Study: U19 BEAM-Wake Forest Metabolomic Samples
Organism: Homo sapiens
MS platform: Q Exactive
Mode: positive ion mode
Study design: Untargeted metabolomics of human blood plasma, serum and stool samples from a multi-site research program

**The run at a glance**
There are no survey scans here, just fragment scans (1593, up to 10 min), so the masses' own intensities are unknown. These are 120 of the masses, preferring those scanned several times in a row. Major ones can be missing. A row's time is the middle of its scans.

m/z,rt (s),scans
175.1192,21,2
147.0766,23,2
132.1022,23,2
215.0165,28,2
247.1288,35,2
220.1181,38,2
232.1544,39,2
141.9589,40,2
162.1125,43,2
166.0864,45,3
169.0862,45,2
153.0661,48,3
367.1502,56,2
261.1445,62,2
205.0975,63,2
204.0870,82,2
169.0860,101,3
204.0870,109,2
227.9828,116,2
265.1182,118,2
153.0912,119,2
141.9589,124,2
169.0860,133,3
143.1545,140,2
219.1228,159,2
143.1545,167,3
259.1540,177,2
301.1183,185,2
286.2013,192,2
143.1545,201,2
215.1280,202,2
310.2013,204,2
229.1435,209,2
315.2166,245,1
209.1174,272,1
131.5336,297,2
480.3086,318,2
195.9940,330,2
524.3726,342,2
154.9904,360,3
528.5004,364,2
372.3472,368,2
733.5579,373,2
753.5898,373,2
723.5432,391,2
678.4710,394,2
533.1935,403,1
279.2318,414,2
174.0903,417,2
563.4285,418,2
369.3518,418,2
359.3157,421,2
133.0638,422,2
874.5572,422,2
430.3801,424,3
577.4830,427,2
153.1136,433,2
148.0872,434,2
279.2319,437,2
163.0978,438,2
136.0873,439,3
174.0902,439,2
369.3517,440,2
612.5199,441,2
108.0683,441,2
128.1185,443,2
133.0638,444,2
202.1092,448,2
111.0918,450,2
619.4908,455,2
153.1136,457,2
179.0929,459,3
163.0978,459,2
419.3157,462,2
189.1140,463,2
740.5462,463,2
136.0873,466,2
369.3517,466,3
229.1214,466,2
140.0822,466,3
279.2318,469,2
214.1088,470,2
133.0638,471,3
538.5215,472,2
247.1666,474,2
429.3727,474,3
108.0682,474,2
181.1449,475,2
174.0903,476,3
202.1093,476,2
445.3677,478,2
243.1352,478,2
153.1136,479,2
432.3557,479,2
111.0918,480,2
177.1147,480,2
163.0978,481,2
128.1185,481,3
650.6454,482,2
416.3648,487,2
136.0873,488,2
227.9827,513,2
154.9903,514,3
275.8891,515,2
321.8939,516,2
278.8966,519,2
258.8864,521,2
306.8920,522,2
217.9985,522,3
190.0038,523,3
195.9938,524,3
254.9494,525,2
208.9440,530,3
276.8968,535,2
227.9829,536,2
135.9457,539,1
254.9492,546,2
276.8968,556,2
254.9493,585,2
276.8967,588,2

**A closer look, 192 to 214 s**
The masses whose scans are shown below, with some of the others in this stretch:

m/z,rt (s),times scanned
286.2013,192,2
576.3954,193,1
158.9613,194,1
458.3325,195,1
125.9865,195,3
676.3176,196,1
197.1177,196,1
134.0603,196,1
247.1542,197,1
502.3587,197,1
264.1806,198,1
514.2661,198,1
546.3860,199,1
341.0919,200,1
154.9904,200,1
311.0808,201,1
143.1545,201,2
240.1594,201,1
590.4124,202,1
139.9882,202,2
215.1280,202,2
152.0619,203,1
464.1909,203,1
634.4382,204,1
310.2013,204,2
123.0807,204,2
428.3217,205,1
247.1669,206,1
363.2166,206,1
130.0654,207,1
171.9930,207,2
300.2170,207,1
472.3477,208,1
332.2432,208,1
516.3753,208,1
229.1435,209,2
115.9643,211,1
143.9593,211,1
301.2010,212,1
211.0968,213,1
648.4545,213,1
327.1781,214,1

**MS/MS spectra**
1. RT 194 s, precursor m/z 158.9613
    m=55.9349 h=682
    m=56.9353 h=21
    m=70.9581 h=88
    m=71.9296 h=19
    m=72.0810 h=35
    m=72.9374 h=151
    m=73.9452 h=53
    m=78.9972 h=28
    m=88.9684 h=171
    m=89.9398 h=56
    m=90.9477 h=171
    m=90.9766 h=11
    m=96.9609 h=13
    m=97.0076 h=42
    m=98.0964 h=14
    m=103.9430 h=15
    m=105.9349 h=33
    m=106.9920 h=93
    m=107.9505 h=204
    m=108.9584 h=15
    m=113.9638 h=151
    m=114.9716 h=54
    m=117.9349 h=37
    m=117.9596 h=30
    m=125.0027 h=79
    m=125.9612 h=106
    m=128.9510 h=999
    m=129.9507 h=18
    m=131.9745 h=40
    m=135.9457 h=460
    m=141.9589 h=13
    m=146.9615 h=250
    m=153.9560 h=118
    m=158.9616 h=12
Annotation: Reads as salt cluster ion.

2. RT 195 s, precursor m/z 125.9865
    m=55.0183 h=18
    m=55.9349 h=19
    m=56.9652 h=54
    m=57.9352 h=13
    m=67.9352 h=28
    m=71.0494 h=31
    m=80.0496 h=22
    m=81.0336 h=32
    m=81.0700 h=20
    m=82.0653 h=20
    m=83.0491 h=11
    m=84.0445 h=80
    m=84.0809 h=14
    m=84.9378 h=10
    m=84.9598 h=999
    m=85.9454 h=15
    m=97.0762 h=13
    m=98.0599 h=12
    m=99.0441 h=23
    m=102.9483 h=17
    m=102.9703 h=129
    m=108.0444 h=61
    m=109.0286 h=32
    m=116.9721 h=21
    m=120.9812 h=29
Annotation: Reads as calcium adduct ion (CaC3H4NO2+).

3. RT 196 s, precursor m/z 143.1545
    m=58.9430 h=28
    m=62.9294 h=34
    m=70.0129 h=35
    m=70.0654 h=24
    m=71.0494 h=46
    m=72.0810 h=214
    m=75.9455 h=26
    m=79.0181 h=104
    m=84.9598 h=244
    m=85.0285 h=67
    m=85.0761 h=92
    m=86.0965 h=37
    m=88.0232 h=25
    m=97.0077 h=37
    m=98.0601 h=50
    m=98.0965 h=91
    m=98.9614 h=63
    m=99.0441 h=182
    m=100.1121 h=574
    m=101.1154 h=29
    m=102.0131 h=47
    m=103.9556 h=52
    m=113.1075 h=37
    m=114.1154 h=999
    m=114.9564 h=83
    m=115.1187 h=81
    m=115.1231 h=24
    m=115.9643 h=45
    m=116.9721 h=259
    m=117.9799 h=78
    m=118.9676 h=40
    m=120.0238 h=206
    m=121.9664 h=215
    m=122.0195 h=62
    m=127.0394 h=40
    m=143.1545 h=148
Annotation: Ion C8H19N2+, likely [M+H]+ of C8H18N2; structure open.
Fragment ions: 72.0810 C4H10N+; 85.0761 C4H9N2+; 98.0965 C6H12N+; 100.1121 C6H14N+; 143.1545 C8H19N2+ (precursor)

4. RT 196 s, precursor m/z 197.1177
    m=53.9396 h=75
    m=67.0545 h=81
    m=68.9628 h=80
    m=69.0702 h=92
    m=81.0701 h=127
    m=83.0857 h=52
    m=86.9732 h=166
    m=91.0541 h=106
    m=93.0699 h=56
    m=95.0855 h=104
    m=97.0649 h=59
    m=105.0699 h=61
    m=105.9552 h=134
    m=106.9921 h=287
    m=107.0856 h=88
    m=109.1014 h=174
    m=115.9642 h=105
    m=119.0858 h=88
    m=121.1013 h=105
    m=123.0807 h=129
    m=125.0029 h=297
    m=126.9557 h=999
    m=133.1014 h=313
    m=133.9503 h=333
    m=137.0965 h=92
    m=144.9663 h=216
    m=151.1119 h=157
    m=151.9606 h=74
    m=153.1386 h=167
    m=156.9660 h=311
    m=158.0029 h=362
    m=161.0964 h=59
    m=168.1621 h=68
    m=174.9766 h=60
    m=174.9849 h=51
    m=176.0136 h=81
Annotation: Best ion formula, uncertain: C11H17O3+. A better scan would help confirm this. Some main peaks are unassigned, so the spectrum may be mixed.

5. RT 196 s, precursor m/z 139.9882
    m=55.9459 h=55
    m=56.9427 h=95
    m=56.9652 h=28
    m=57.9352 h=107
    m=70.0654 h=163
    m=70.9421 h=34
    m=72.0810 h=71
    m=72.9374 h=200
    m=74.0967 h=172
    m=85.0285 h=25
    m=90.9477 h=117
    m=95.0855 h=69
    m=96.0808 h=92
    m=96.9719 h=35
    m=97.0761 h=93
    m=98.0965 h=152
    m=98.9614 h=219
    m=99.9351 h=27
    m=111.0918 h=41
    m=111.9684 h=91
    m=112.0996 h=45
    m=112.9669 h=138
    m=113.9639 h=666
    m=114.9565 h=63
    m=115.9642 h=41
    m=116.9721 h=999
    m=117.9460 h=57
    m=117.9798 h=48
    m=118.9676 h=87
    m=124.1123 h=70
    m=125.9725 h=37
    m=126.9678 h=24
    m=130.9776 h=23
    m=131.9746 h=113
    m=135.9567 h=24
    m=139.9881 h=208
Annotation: Reads as inorganic or metal-containing ion.

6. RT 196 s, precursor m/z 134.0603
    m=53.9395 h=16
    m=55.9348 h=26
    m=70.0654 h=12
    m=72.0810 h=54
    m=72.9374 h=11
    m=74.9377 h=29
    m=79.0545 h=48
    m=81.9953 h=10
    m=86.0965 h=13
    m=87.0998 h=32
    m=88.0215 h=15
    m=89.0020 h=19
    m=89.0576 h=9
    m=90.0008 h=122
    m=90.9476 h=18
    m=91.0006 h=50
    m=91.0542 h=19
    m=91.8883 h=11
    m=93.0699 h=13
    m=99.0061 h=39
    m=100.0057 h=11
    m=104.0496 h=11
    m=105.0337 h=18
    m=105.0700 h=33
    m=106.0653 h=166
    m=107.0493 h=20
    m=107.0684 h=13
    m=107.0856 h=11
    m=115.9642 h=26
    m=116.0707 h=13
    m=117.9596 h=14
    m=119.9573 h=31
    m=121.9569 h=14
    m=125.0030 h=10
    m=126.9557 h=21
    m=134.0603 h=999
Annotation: Ion C8H8NO+, likely [M+H]+ of C8H7NO; structure open.

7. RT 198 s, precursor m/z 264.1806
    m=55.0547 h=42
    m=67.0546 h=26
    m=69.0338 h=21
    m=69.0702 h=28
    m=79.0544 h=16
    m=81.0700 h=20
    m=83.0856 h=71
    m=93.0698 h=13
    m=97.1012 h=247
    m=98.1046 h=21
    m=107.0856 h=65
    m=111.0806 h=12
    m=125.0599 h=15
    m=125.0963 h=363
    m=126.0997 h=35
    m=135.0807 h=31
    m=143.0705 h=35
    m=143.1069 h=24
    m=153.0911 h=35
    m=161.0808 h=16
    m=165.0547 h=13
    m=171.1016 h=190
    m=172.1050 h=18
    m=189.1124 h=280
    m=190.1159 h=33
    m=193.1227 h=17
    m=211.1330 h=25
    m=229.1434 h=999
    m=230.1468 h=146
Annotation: [M+NH4]+ of C12H22O5; a weak lead is 9-(3-hydroxypropoxy)-9-oxononanoic acid, O=C(O)CCCCCCCC(=O)OCCCO or something close to it.
Structure candidates for C12H22O5 [M+NH4]+, most likely first: 9-(3-hydroxypropoxy)-9-oxononanoic acid, O=C(O)CCCCCCCC(=O)OCCCO 31%; 9-(2-hydroxypropoxy)-9-oxononanoic acid, CC(O)COC(=O)CCCCCCCC(=O)O 19%; none of these 50%
Fragment ions: 55.0547 C4H7+; 83.0856 C6H11+; 97.1012 C7H13+; 107.0856 C8H11+; 125.0963 C8H13O+; 171.1016 C9H15O3+; 189.1124 C9H17O4+; 229.1434 C12H21O4+

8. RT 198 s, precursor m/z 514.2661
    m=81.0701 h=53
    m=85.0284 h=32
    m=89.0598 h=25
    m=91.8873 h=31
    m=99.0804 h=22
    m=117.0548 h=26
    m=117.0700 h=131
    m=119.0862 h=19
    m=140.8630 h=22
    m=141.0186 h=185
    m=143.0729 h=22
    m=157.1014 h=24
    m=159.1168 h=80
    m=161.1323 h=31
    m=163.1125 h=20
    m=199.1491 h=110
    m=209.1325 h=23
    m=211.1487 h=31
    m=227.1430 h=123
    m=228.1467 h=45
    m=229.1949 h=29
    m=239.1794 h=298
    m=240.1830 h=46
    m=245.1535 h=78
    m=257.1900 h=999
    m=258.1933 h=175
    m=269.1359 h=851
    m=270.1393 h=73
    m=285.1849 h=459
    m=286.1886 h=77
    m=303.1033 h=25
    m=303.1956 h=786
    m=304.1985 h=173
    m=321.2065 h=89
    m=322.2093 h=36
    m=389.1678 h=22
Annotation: Ion C25H40NO10+, likely [M+NH4]+ of C25H36O10; structure open. A better scan would help confirm this.
Structure candidates for C25H36O10 [M+NH4]+, most likely first: Atractyligenin 2-glucuronide, C=C1C2CCC3C4(C)CC(OC5OC(C(=O)O)C(O)C(O)C5O)CC(C(=O)O)C4CCC3(C2)C1O 17%; none of these 83%
Fragment ions: 81.0701 C6H9+; 117.0700 C9H9+; 141.0186 C6H5O4+; 159.1168 C12H15+; 199.1491 C15H19+; 227.1430 C16H19O+; 239.1794 C18H23+; 245.1535 C16H21O2+; 257.1900 C18H25O+; 285.1849 C19H25O2+; 303.1956 C19H27O3+; 321.2065 C19H29O4+

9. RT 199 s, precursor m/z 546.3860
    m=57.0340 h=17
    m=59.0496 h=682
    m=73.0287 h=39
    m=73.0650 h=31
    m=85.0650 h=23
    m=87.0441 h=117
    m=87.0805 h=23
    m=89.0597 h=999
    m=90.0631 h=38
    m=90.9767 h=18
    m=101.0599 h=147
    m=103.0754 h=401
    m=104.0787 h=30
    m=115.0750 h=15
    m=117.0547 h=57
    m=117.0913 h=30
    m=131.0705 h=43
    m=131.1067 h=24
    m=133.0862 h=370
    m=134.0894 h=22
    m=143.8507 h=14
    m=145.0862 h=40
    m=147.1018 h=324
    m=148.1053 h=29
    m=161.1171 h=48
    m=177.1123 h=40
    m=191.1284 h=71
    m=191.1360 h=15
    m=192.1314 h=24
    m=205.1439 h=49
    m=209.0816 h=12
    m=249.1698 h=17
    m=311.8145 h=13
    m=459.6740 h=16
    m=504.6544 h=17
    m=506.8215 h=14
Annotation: Best ion formula, uncertain: C25H56NO11+. Likely class: Organooxygen compounds.
Structure candidates for C25H52O11 [M+NH4]+, most likely first: CCCCOCCOCCOCCOCCOCCOCCOCCOCCOCCOCCOC 24%; none of these 76%
Fragment ions: 59.0496 C3H7O+; 87.0441 C4H7O2+; 89.0597 C4H9O2+; 101.0599 C5H9O2+; 103.0754 C5H11O2+; 117.0547 C5H9O3+; 131.0705 C6H11O3+; 133.0862 C6H13O3+; 145.0862 C7H13O3+; 147.1018 C7H15O3+; 161.1171 C8H17O3+; 177.1123 C8H17O4+; 191.1284 C9H19O4+; 205.1439 C10H21O4+

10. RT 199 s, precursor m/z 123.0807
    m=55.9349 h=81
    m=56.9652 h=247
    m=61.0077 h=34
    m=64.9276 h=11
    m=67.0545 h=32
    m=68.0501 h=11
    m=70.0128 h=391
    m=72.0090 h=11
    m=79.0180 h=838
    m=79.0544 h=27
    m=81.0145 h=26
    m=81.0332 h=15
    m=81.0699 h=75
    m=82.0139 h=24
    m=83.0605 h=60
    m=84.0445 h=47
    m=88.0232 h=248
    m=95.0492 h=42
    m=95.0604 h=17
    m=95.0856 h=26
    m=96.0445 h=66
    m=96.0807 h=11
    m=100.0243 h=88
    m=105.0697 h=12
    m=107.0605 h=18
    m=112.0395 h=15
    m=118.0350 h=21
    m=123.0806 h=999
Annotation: Ion C8H11O+, likely [M+H]+ of C8H10O; structure open.

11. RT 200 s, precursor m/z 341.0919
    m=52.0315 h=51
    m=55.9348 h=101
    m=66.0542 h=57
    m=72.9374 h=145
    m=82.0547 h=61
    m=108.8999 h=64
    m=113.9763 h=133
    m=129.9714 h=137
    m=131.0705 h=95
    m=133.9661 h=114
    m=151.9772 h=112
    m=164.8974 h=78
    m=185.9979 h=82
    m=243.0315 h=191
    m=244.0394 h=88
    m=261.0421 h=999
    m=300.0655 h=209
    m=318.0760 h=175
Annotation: Reads as iron adduct ion (FeC14H23NO5+).

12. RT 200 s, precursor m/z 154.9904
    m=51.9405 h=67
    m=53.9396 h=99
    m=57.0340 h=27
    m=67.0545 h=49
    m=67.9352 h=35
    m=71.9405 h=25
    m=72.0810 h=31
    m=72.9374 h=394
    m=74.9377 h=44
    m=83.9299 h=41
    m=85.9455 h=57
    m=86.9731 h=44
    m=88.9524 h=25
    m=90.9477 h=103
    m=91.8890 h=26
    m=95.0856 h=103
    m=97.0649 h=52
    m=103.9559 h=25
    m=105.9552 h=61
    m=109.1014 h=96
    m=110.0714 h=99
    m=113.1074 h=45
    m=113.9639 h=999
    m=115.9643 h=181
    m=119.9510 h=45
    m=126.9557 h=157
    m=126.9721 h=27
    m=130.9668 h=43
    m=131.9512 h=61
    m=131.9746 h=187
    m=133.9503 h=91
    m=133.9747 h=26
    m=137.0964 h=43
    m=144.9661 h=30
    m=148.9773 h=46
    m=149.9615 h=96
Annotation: Reads as inorganic or metal-containing ion.

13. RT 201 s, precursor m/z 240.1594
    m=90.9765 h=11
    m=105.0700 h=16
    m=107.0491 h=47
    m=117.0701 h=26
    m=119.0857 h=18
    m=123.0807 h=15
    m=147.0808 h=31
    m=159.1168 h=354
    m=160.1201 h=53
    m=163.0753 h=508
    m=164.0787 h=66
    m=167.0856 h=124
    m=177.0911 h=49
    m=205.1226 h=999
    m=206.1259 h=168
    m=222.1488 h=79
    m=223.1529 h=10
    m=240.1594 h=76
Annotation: Likely 2-Hydroxyibuprofen, CC(C(=O)O)c1ccc(CC(C)(C)O)cc1 (C13H18O3, [M+NH4]+). Likely class: Phenylpropanoic acids.
Structure candidates for C13H18O3 [M+NH4]+, most likely first: 2-Hydroxyibuprofen, CC(C(=O)O)c1ccc(CC(C)(C)O)cc1 82%; none of these 18%
Fragment ions: 107.0491 C7H7O+; 159.1168 C12H15+; 163.0753 C10H11O2+ from *Cc1ccc(C(C)C(=O)O)cc1; 177.0911 C11H13O2+; 205.1226 C13H17O2+; 222.1488 C13H20NO2+; 240.1594 C13H22NO3+ (precursor)

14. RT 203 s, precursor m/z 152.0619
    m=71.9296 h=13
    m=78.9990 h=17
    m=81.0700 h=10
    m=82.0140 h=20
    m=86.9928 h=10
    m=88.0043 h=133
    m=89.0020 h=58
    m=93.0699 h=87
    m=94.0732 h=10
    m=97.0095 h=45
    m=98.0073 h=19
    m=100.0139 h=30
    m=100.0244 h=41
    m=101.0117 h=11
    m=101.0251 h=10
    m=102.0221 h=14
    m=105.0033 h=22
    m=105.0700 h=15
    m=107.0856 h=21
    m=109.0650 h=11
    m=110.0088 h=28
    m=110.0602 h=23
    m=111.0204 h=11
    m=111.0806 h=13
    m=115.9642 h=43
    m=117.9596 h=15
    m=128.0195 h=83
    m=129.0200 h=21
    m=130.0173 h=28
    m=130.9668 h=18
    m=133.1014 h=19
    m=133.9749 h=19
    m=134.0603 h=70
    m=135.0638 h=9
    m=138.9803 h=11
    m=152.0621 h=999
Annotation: No confident match or formula.

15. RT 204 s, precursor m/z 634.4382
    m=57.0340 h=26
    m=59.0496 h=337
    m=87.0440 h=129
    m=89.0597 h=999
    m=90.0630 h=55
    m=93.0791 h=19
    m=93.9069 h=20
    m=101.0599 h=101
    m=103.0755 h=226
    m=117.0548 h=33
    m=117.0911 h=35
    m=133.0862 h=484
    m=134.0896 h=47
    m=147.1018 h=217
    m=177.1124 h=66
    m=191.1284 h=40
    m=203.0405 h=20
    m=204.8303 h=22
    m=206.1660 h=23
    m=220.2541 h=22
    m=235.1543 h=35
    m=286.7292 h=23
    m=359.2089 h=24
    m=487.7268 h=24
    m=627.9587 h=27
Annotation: Ion C29H64NO13+, likely [M+NH4]+ of C29H60O13; structure open. Likely class: Organooxygen compounds.
Structure candidates for C29H60O13 [M+NH4]+, most likely first: CCCCOCCOCCOCCOCCOCCOCCOCCOCCOCCOCCOCCOCCOC 13%; none of these 87%
Fragment ions: 59.0496 C3H7O+; 87.0440 C4H7O2+; 89.0597 C4H9O2+; 101.0599 C5H9O2+; 103.0755 C5H11O2+; 133.0862 C6H13O3+; 147.1018 C7H15O3+; 177.1124 C8H17O4+; 191.1284 C9H19O4+

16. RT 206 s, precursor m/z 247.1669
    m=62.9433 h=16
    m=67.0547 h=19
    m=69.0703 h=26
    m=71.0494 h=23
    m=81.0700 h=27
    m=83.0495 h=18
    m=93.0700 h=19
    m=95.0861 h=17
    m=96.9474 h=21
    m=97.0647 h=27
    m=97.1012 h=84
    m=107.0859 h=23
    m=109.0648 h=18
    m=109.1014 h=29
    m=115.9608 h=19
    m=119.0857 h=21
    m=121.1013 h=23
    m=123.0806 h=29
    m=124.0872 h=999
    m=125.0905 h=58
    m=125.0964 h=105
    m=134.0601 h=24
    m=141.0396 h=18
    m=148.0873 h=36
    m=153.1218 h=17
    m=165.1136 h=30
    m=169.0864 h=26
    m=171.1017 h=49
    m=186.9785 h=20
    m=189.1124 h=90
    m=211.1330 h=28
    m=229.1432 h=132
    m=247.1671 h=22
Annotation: Best ion formula, uncertain: C12H19N6+. This spectrum alone may not be enough to confirm it.
Fragment ions: 97.1012 C7H13+; 124.0872 C6H10N3+; 247.1671 C12H19N6+ (precursor)

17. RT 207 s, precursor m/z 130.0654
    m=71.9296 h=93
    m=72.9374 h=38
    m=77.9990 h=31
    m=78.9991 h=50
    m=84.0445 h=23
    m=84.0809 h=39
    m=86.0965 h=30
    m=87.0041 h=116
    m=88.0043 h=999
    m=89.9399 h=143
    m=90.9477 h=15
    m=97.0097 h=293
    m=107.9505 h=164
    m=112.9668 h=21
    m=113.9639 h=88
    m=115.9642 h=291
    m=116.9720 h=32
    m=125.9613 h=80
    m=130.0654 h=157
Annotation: Composition C9H8N+; not identified further. Possibly formed in the source. Some main peaks are unassigned, so the spectrum may be mixed.

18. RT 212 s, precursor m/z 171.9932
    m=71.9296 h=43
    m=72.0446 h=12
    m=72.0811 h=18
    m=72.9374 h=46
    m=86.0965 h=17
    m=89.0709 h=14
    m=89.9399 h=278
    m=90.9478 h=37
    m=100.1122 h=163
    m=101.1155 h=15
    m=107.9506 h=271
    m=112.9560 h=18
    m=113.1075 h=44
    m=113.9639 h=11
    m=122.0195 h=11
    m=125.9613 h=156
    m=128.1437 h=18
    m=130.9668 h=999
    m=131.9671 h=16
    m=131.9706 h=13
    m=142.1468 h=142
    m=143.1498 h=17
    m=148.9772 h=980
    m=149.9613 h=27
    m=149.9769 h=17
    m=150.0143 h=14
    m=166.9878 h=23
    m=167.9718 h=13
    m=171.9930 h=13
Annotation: Reads as inorganic or metal-containing ion.

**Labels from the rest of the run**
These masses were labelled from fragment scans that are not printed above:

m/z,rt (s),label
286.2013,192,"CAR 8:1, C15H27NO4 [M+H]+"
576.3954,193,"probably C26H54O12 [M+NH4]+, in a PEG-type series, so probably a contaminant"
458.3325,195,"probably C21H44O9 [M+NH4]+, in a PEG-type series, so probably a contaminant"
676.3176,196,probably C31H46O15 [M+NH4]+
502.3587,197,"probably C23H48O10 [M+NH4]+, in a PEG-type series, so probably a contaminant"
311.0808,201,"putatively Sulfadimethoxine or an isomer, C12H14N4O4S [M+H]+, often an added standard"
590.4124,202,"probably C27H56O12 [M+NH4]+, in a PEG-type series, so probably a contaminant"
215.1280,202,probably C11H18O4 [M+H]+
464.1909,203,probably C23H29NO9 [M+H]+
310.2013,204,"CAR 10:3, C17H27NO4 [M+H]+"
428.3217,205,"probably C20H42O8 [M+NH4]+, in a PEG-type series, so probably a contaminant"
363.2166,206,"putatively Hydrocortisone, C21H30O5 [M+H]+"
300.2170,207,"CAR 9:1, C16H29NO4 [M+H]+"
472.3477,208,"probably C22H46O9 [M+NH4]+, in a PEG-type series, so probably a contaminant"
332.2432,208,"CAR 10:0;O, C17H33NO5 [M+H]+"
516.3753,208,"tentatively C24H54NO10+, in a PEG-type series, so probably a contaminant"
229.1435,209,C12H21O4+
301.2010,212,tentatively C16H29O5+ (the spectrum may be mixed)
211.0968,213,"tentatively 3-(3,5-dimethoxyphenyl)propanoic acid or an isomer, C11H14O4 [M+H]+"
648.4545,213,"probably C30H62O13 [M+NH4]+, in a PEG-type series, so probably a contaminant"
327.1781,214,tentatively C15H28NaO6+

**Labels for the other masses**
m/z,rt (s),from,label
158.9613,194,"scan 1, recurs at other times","probably a salt cluster ion (perhaps background, or a peak's tail)"
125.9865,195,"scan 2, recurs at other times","probably a calcium adduct ion (perhaps background, or a peak's tail)"
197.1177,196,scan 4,tentatively C11H17O3+ (the spectrum may be mixed)
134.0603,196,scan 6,probably C8H7NO [M+H]+
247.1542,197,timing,"probably [M+H]+ of the molecule that gives 264.1806 (tentatively 9-(3-hydroxypropoxy)-9-oxononanoic acid or an isomer), usually a lab contaminant"
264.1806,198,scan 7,"tentatively 9-(3-hydroxypropoxy)-9-oxononanoic acid or an isomer, C12H22O5 [M+NH4]+, usually a lab contaminant"
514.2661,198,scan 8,probably C25H36O10 [M+NH4]+
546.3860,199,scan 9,"tentatively C25H56NO11+, in a PEG-type series, so probably a contaminant"
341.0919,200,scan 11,probably an iron adduct ion
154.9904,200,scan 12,probably an inorganic or metal-containing ion
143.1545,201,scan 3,probably C8H18N2 [M+H]+
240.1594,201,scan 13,"likely 2-Hydroxyibuprofen, C13H18O3 [M+NH4]+"
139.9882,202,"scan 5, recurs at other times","probably an inorganic or metal-containing ion (perhaps background, or a peak's tail)"
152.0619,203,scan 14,unknown
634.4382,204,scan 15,"probably C29H60O13 [M+NH4]+, in a PEG-type series, so probably a contaminant"
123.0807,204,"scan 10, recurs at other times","probably C8H10O [M+H]+ (perhaps background, or a peak's tail)"
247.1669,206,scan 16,tentatively C12H19N6+
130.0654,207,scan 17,probably C9H8N+ (the spectrum may be mixed)
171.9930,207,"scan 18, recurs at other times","probably an inorganic or metal-containing ion (perhaps background, or a peak's tail)"
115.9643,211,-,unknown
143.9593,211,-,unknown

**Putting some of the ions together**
- At 198 s, 2 masses probably come from one molecule, tentatively 9-(3-hydroxypropoxy)-9-oxononanoic acid or an isomer (C12H22O5), usually a lab contaminant: 264.1806 [M+NH4]+ and 247.1542 [M+H]+.